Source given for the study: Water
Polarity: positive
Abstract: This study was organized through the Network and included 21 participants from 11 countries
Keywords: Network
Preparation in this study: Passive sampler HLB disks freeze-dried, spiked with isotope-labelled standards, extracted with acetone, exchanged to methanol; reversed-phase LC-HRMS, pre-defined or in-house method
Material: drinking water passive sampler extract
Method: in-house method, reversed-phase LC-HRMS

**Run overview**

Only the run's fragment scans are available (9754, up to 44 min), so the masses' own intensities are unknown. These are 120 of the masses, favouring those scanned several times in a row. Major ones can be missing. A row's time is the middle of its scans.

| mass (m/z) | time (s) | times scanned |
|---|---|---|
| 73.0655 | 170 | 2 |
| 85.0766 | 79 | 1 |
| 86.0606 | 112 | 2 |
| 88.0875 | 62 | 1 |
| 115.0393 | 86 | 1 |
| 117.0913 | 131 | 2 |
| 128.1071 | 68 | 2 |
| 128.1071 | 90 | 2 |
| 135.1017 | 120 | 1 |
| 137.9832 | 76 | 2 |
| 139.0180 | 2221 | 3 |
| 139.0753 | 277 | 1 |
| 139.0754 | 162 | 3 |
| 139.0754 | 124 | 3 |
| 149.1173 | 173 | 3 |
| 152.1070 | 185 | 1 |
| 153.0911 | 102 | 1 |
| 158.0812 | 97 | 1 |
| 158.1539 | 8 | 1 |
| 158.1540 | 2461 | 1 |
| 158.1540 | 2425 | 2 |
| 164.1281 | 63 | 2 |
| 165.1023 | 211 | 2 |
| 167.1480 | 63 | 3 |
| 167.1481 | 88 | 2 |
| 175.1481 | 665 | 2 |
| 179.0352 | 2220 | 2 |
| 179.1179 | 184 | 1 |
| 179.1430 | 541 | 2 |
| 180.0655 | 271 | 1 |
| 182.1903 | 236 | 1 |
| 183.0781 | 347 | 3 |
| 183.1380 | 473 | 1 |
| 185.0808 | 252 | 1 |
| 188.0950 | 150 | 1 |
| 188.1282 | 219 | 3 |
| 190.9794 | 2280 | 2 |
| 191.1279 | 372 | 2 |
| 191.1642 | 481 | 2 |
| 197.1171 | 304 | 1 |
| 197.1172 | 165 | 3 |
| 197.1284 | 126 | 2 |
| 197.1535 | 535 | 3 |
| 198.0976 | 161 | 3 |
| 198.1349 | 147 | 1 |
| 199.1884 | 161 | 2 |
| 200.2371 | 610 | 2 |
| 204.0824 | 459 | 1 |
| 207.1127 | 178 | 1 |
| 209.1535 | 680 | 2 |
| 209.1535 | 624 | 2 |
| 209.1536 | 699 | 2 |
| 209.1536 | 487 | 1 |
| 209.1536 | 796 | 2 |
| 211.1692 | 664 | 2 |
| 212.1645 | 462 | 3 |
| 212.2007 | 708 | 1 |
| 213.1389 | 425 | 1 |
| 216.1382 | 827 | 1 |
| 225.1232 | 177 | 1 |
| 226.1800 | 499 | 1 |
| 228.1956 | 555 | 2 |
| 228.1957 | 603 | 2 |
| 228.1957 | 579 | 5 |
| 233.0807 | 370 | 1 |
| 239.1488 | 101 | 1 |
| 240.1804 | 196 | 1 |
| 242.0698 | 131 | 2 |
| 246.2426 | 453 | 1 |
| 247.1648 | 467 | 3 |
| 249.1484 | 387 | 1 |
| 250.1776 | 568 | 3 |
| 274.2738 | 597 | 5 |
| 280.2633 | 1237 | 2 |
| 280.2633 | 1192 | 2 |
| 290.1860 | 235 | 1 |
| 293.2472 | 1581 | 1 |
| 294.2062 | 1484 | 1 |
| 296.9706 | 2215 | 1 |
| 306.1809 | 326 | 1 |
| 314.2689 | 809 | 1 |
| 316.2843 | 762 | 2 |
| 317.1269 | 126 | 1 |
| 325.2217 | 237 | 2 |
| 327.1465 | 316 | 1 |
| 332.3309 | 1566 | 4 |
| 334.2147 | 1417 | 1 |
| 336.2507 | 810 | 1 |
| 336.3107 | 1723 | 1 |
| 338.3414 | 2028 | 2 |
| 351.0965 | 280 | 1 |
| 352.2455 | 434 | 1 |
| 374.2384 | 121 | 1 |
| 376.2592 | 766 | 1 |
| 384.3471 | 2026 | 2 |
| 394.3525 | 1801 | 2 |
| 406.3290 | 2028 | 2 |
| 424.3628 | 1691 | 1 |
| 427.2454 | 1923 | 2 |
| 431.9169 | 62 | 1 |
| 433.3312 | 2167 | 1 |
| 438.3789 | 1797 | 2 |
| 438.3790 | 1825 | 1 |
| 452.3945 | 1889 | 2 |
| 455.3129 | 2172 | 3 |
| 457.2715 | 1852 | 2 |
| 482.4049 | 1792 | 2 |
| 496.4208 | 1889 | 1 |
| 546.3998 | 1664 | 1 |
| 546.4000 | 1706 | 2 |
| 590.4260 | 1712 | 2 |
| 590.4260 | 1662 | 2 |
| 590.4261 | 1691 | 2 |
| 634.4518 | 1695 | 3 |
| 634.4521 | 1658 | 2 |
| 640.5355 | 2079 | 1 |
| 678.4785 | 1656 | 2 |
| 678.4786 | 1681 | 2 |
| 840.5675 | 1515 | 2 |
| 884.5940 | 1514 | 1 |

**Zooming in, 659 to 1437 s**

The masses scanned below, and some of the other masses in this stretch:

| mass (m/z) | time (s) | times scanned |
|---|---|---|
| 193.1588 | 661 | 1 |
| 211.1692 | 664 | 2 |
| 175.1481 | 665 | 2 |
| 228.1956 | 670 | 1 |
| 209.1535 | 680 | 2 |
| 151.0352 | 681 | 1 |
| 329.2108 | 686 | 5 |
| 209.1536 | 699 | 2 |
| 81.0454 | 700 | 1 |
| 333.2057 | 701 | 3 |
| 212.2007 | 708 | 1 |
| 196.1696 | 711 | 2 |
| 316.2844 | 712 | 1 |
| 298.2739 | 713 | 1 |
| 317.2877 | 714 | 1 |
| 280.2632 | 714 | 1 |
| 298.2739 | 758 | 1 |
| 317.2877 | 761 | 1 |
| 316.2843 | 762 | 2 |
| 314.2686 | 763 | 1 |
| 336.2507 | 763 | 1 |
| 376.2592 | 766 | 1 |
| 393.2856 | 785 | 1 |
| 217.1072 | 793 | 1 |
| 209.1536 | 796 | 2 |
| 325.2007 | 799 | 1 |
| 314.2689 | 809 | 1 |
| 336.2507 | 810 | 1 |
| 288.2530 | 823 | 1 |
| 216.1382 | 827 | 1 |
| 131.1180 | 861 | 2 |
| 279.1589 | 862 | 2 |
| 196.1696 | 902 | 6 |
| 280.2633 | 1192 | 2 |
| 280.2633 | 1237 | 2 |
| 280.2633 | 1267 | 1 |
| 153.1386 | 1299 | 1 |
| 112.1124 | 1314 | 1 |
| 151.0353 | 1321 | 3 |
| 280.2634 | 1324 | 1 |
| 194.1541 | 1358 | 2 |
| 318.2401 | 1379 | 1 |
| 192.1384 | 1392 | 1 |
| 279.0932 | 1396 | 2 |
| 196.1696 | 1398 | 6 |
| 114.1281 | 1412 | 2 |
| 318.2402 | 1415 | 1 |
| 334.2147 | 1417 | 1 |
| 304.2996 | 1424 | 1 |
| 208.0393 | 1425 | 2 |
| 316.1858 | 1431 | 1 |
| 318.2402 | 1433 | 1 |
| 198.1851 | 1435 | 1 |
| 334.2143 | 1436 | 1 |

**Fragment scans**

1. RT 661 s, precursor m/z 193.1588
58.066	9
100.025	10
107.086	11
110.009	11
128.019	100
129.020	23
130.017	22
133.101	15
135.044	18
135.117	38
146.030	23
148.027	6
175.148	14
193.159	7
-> Ion formula probably C13H21O+. Some main peaks are unassigned, so the spectrum may be mixed.

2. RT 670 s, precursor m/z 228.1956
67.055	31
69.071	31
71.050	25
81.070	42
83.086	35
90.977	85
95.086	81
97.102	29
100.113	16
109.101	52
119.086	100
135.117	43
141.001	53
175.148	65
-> Ion C13H26NO2+, likely [M+NH4]+ of C13H22O2; structure open.
Peak formulas, by exact mass: 175.148 C13H19+ (loss of 2 H2O + NH3); 135.117 C10H15+; 119.086 C9H11+; 109.101 C8H13+; 97.102 C7H13+; 95.086 C7H11+; 83.086 C6H11+; 81.070 C6H9+; 71.050 C4H7O+; 69.071 C5H9+; 67.055 C5H7+

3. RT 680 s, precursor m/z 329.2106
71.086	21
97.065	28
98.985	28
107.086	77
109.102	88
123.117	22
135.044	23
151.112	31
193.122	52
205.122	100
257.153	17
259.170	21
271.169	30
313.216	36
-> Ion C21H29O3+, likely [M+H]+ of C21H28O3; structure open.
Peak formulas, by exact mass: 271.169 C18H23O2+ (loss of C3H6O); 259.170 C17H23O2+ (loss of C4H6O); 257.153 C17H21O2+ (loss of C4H8O); 205.122 C13H17O2+; 193.122 C12H17O2+; 151.112 C10H15O+; 135.044 C8H7O2+; 123.117 C9H15+; 109.102 C8H13+; 107.086 C8H11+; 97.065 C6H9O+; 71.086 C5H11+

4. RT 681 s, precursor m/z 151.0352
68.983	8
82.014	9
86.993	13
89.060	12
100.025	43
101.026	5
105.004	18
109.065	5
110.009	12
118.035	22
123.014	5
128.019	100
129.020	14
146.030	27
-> Likely magnesium adduct ion: MgC5H7N2O2+.

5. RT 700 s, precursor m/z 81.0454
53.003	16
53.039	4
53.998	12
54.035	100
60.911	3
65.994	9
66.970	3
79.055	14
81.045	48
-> Mass differences fit HCN to 54.035.

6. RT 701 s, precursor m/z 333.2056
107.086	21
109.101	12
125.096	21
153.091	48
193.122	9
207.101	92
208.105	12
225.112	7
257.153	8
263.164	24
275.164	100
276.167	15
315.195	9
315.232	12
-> [M+H]+ of C20H28O4; a weak lead is Cannabichromanon, CCCCCc1cc(O)c2c(c1)OC(C)(C)C(CCC(C)=O)C2=O or something close to it.
Chance of each structure for C20H28O4 [M+H]+: 0.47 Cannabichromanon, CCCCCc1cc(O)c2c(c1)OC(C)(C)C(CCC(C)=O)C2=O; 0.53 something else
Peak formulas, by exact mass: 315.195 C20H27O3+ (loss of H2O); 275.164 C17H23O3+ (loss of C3H6O); 263.164 C16H23O3+ (loss of C4H6O); 257.153 C17H21O2+ (loss of C3H8O2); 225.112 C12H17O4+; 207.101 C12H15O3+; 193.122 C12H17O2+; 153.091 C9H13O2+; 125.096 C8H13O+; 109.101 C8H13+; 107.086 C8H11+

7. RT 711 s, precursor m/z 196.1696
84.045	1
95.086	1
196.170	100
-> Ion formula C12H22NO+; adduct and structure open.
Peak formulas, by exact mass: 196.170 precursor; 95.086 C7H11+; 84.045 C4H6NO+

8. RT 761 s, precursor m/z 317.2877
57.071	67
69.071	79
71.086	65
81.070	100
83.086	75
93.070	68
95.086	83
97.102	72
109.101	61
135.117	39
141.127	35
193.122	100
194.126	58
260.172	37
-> By mass alone: 109.101 C8H13+, 97.102 C7H13+, 95.086 C7H11+, 93.070 C7H9+.

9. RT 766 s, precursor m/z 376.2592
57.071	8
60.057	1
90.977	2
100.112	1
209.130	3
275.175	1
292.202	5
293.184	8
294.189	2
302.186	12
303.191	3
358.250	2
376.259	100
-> [M+H]+ of C21H33N3O3, probably CC(C)(C)C(=O)Nc1cc(NC(=O)C(C)(C)C)cc(NC(=O)C(C)(C)C)c1.
Chance of each structure for C21H33N3O3 [M+H]+: 0.76 CC(C)(C)C(=O)Nc1cc(NC(=O)C(C)(C)C)cc(NC(=O)C(C)(C)C)c1; 0.24 something else
Peak formulas, by exact mass: 376.259 precursor; 358.250 C21H32N3O2+ (loss of H2O); 302.186 C17H24N3O2+ (loss of C4H10O); 292.202 C16H26N3O2+ (*Nc1cc(NC(=O)C(C)(C)C)cc(NC(=O)C(C)(C)C)c1); 275.175 C16H23N2O2+ (*c1cc(NC(=O)C(C)(C)C)cc(NC(=O)C(C)(C)C)c1); 100.112 C6H14N+; 57.071 C4H9+ (*C(C)(C)C)

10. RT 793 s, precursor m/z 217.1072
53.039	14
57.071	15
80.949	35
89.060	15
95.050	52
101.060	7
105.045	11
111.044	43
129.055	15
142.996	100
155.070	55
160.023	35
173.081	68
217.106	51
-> Ion formula probably C10H17O5+.
Peak formulas, by exact mass: 217.106 precursor; 173.081 C8H13O4+ (loss of C2H4O); 155.070 C8H11O3+ (loss of C2H6O2); 129.055 C6H9O3+ (loss of C4H8O2); 111.044 C6H7O2+; 101.060 C5H9O2+; 95.050 C6H7O+; 89.060 C4H9O2+; 57.071 C4H9+; 53.039 C4H5+

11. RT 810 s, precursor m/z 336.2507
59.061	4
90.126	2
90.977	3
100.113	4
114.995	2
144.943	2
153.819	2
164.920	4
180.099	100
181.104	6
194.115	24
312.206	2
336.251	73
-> Ion formula probably C18H35NNaO3+. This ion alone may not settle the call.
Peak formulas, by exact mass: 336.251 precursor; 194.115 C9H17NNaO2+; 180.099 C8H15NNaO2+

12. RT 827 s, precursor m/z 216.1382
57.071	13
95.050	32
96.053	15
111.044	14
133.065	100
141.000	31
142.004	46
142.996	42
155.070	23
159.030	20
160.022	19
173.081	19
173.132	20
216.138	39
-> Ion C14H18NO+, likely [M+H]+ of C14H17NO; structure open. Some main peaks are unassigned, so the spectrum may be mixed.

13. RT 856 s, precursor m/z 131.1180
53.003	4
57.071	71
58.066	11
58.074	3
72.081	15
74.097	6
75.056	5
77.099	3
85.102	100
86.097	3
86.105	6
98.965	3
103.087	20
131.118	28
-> Ion C6H15N2O+, likely [M+H]+ of C6H14N2O; structure open.
Chance of each structure for C6H14N2O [M+H]+: 0.31 N-butyl-N-ethylnitrous amide, CCCCN(CC)N=O; 0.69 something else
Peak formulas, by exact mass: 131.118 precursor; 103.087 C4H11N2O+ (loss of C2H4); 75.056 C2H7N2O+ (loss of C4H8); 74.097 C4H12N+ (loss of C2H3NO); 72.081 C4H10N+ (loss of C2H5NO); 58.066 C3H8N+ (loss of C3H7NO); 57.071 C4H9+ (loss of C2H6N2O); 53.003 C3HO+

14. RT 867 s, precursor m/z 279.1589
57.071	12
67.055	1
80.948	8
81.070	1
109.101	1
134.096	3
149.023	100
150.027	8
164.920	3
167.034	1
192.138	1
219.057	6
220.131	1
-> Candidate ion formulas, none certain: C16H23O4+ 0.49.

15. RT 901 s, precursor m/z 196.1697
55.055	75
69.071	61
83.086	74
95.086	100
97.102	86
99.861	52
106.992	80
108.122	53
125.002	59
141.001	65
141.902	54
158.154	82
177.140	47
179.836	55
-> Ion formula C12H22NO+; adduct and structure open. This scan alone may not settle the call.
Peak formulas, by exact mass: 158.154 C9H20NO+ (loss of C3H2); 97.102 C7H13+ (loss of C5H9NO); 95.086 C7H11+; 83.086 C6H11+; 69.071 C5H9+; 55.055 C4H7+

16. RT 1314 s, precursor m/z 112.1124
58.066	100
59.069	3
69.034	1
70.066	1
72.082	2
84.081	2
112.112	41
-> Ion formula probably C7H14N+. The call may need more than this one scan.
Chance of each structure for C7H14N [M]+: 0.26 1,1-dimethyl-3,6-dihydro-2H-pyridin-1-ium, C[N+]1(C)CC=CCC1; 0.74 something else
Peak formulas, by exact mass: 112.112 precursor; 58.066 C3H8N+ (loss of C4H6)

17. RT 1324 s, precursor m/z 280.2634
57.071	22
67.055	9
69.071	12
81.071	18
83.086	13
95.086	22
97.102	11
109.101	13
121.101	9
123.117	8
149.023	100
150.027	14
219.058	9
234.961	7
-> Ion formula C18H34NO+; adduct and structure open.

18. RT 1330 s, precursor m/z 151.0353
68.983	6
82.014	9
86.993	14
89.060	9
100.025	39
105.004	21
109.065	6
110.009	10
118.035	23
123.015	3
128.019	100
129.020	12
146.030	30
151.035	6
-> Likely magnesium adduct ion: MgC5H7N2O2+.

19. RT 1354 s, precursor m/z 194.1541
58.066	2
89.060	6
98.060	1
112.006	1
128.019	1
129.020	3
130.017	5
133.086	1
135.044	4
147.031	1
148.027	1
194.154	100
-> Ion formula probably C12H20NO+. The call may need more than this one scan.

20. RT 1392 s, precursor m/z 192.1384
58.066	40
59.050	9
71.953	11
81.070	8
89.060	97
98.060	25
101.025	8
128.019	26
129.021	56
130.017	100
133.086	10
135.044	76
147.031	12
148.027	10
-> By mass alone: 98.060 C5H8NO+, 81.070 C6H9+.

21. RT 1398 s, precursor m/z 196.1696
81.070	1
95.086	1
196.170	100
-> Ion formula C12H22NO+; adduct and structure open.
Peak formulas, by exact mass: 196.170 precursor; 95.086 C7H11+; 81.070 C6H9+

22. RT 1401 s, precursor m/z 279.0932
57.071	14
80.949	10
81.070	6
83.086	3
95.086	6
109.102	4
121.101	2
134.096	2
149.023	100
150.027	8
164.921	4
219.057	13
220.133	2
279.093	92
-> Ion formula probably C18H16OP+. Some main peaks are unassigned, so the spectrum may be mixed.

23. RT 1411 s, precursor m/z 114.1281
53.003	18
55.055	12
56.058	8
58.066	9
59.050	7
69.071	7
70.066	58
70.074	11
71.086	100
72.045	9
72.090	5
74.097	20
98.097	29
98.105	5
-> Ion formula probably C7H16N+.
Peak formulas, by exact mass: 98.097 C6H12N+ (loss of CH4); 74.097 C4H12N+ (loss of C3H4); 71.086 C5H11+ (loss of C2H5N); 70.066 C4H8N+ (loss of C3H8); 69.071 C5H9+ (loss of C2H7N); 58.066 C3H8N+ (loss of C4H8); 55.055 C4H7+ (loss of C3H9N)

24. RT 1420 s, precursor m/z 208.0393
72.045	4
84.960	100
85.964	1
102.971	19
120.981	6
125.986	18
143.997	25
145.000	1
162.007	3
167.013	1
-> Likely calcium adduct ion: CaC7H10N3O2+.

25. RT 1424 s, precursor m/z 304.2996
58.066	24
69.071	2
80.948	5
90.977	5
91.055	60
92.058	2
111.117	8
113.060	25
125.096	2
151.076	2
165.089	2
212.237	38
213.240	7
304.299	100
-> [M]+ of C21H38N; a weak lead is Benzododecinium, CCCCCCCCCCCC[N+](C)(C)Cc1ccccc1 or something close to it.
Peak formulas, by exact mass: 304.299 precursor; 212.237 C14H30N+ (loss of C7H8); 111.117 C8H15+; 91.055 C7H7+; 58.066 C3H8N+

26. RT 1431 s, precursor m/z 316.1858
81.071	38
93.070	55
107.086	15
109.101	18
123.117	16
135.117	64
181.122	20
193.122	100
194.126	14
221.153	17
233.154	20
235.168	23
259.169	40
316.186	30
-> By mass alone: 135.117 C10H15+, 123.117 C9H15+, 109.101 C8H13+, 107.086 C8H11+, 93.070 C7H9+.

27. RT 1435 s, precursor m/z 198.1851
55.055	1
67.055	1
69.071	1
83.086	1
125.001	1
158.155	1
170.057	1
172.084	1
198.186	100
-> Ion formula C12H24NO+; adduct and structure open. This scan alone may not settle the call.

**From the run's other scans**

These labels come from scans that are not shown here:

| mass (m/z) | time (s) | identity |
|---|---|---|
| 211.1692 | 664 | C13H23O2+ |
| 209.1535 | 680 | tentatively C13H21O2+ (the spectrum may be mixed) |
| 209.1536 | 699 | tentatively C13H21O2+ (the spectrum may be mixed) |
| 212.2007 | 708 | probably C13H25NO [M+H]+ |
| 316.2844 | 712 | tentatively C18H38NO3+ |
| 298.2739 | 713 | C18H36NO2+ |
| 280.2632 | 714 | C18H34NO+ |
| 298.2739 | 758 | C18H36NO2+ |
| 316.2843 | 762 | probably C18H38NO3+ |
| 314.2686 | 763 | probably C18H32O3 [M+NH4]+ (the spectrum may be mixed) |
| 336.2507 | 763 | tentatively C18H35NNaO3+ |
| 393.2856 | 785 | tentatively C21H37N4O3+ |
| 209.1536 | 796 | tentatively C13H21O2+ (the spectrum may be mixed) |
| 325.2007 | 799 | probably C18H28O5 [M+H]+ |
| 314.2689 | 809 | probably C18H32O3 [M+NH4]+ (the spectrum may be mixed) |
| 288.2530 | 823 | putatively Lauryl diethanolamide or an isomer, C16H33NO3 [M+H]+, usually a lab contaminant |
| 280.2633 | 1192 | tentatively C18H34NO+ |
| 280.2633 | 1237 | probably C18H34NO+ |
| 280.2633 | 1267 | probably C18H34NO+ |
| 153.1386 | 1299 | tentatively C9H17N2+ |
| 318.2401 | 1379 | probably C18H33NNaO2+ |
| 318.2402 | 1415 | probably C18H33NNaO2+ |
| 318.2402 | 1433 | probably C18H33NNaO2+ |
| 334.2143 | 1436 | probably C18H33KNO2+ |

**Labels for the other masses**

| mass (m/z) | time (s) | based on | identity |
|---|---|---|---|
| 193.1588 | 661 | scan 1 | tentatively C13H21O+ (the spectrum may be mixed) |
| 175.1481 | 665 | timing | probably [M+H-2H2O]+ of the molecule that gives 228.1956 (C13H22O2) |
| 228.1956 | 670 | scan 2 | probably C13H22O2 [M+NH4]+ |
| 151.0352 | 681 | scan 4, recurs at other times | probably a magnesium adduct ion (perhaps background, or a peak's tail) |
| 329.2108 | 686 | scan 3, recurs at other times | probably C21H28O3 [M+H]+ (perhaps background, or a peak's tail) |
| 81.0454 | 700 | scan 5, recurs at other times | unknown (perhaps background, or a peak's tail) |
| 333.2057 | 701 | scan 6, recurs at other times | tentatively Cannabichromanon or an isomer, C20H28O4 [M+H]+ (perhaps background, or a peak's tail) |
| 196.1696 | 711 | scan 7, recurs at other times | C12H22NO+ (perhaps background, or a peak's tail) |
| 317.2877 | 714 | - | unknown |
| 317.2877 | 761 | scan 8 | unknown |
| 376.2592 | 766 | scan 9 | likely CC(C)(C)C(=O)Nc1cc(NC(=O)C(C)(C)C)cc(NC(=O)C(C)(C)C)c1, C21H33N3O3 [M+H]+, usually a lab contaminant |
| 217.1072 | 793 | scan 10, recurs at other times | tentatively C10H17O5+ (perhaps background, or a peak's tail) |
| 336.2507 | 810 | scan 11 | tentatively C18H35NNaO3+ |
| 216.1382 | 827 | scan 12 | probably C14H17NO [M+H]+ (the spectrum may be mixed) |
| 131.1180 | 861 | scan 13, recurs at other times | probably C6H14N2O [M+H]+ (perhaps background, or a peak's tail) |
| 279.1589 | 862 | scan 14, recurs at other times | unknown (perhaps background, or a peak's tail) |
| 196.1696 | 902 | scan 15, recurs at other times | probably C12H22NO+ (perhaps background, or a peak's tail) |
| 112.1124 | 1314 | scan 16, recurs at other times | tentatively C7H14N+ (perhaps background, or a peak's tail) |
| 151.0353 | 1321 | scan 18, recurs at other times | probably a magnesium adduct ion (perhaps background, or a peak's tail) |
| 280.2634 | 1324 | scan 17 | probably C18H34NO+ |
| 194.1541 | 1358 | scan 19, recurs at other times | tentatively C12H20NO+ (perhaps background, or a peak's tail) |
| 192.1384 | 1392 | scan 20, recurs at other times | unknown (perhaps background, or a peak's tail) |
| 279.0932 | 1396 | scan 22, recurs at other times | tentatively C18H16OP+ (the spectrum may be mixed) (perhaps background, or a peak's tail) |
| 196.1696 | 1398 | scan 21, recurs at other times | C12H22NO+ (perhaps background, or a peak's tail) |
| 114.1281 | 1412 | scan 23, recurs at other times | tentatively C7H16N+ (perhaps background, or a peak's tail) |
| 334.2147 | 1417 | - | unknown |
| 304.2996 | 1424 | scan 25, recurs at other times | tentatively Benzododecinium or an isomer, C21H38N [M]+, usually a lab contaminant (perhaps background, or a peak's tail) |
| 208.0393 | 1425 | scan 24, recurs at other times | probably a calcium adduct ion (perhaps background, or a peak's tail) |
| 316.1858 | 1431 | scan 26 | unknown |
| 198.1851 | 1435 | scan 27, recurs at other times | probably C12H24NO+ (perhaps background, or a peak's tail) |

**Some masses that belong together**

- At 670 s, 2 masses probably come from one molecule, C13H22O2: 228.1956 [M+NH4]+ and 175.1481 [M+H-2H2O]+.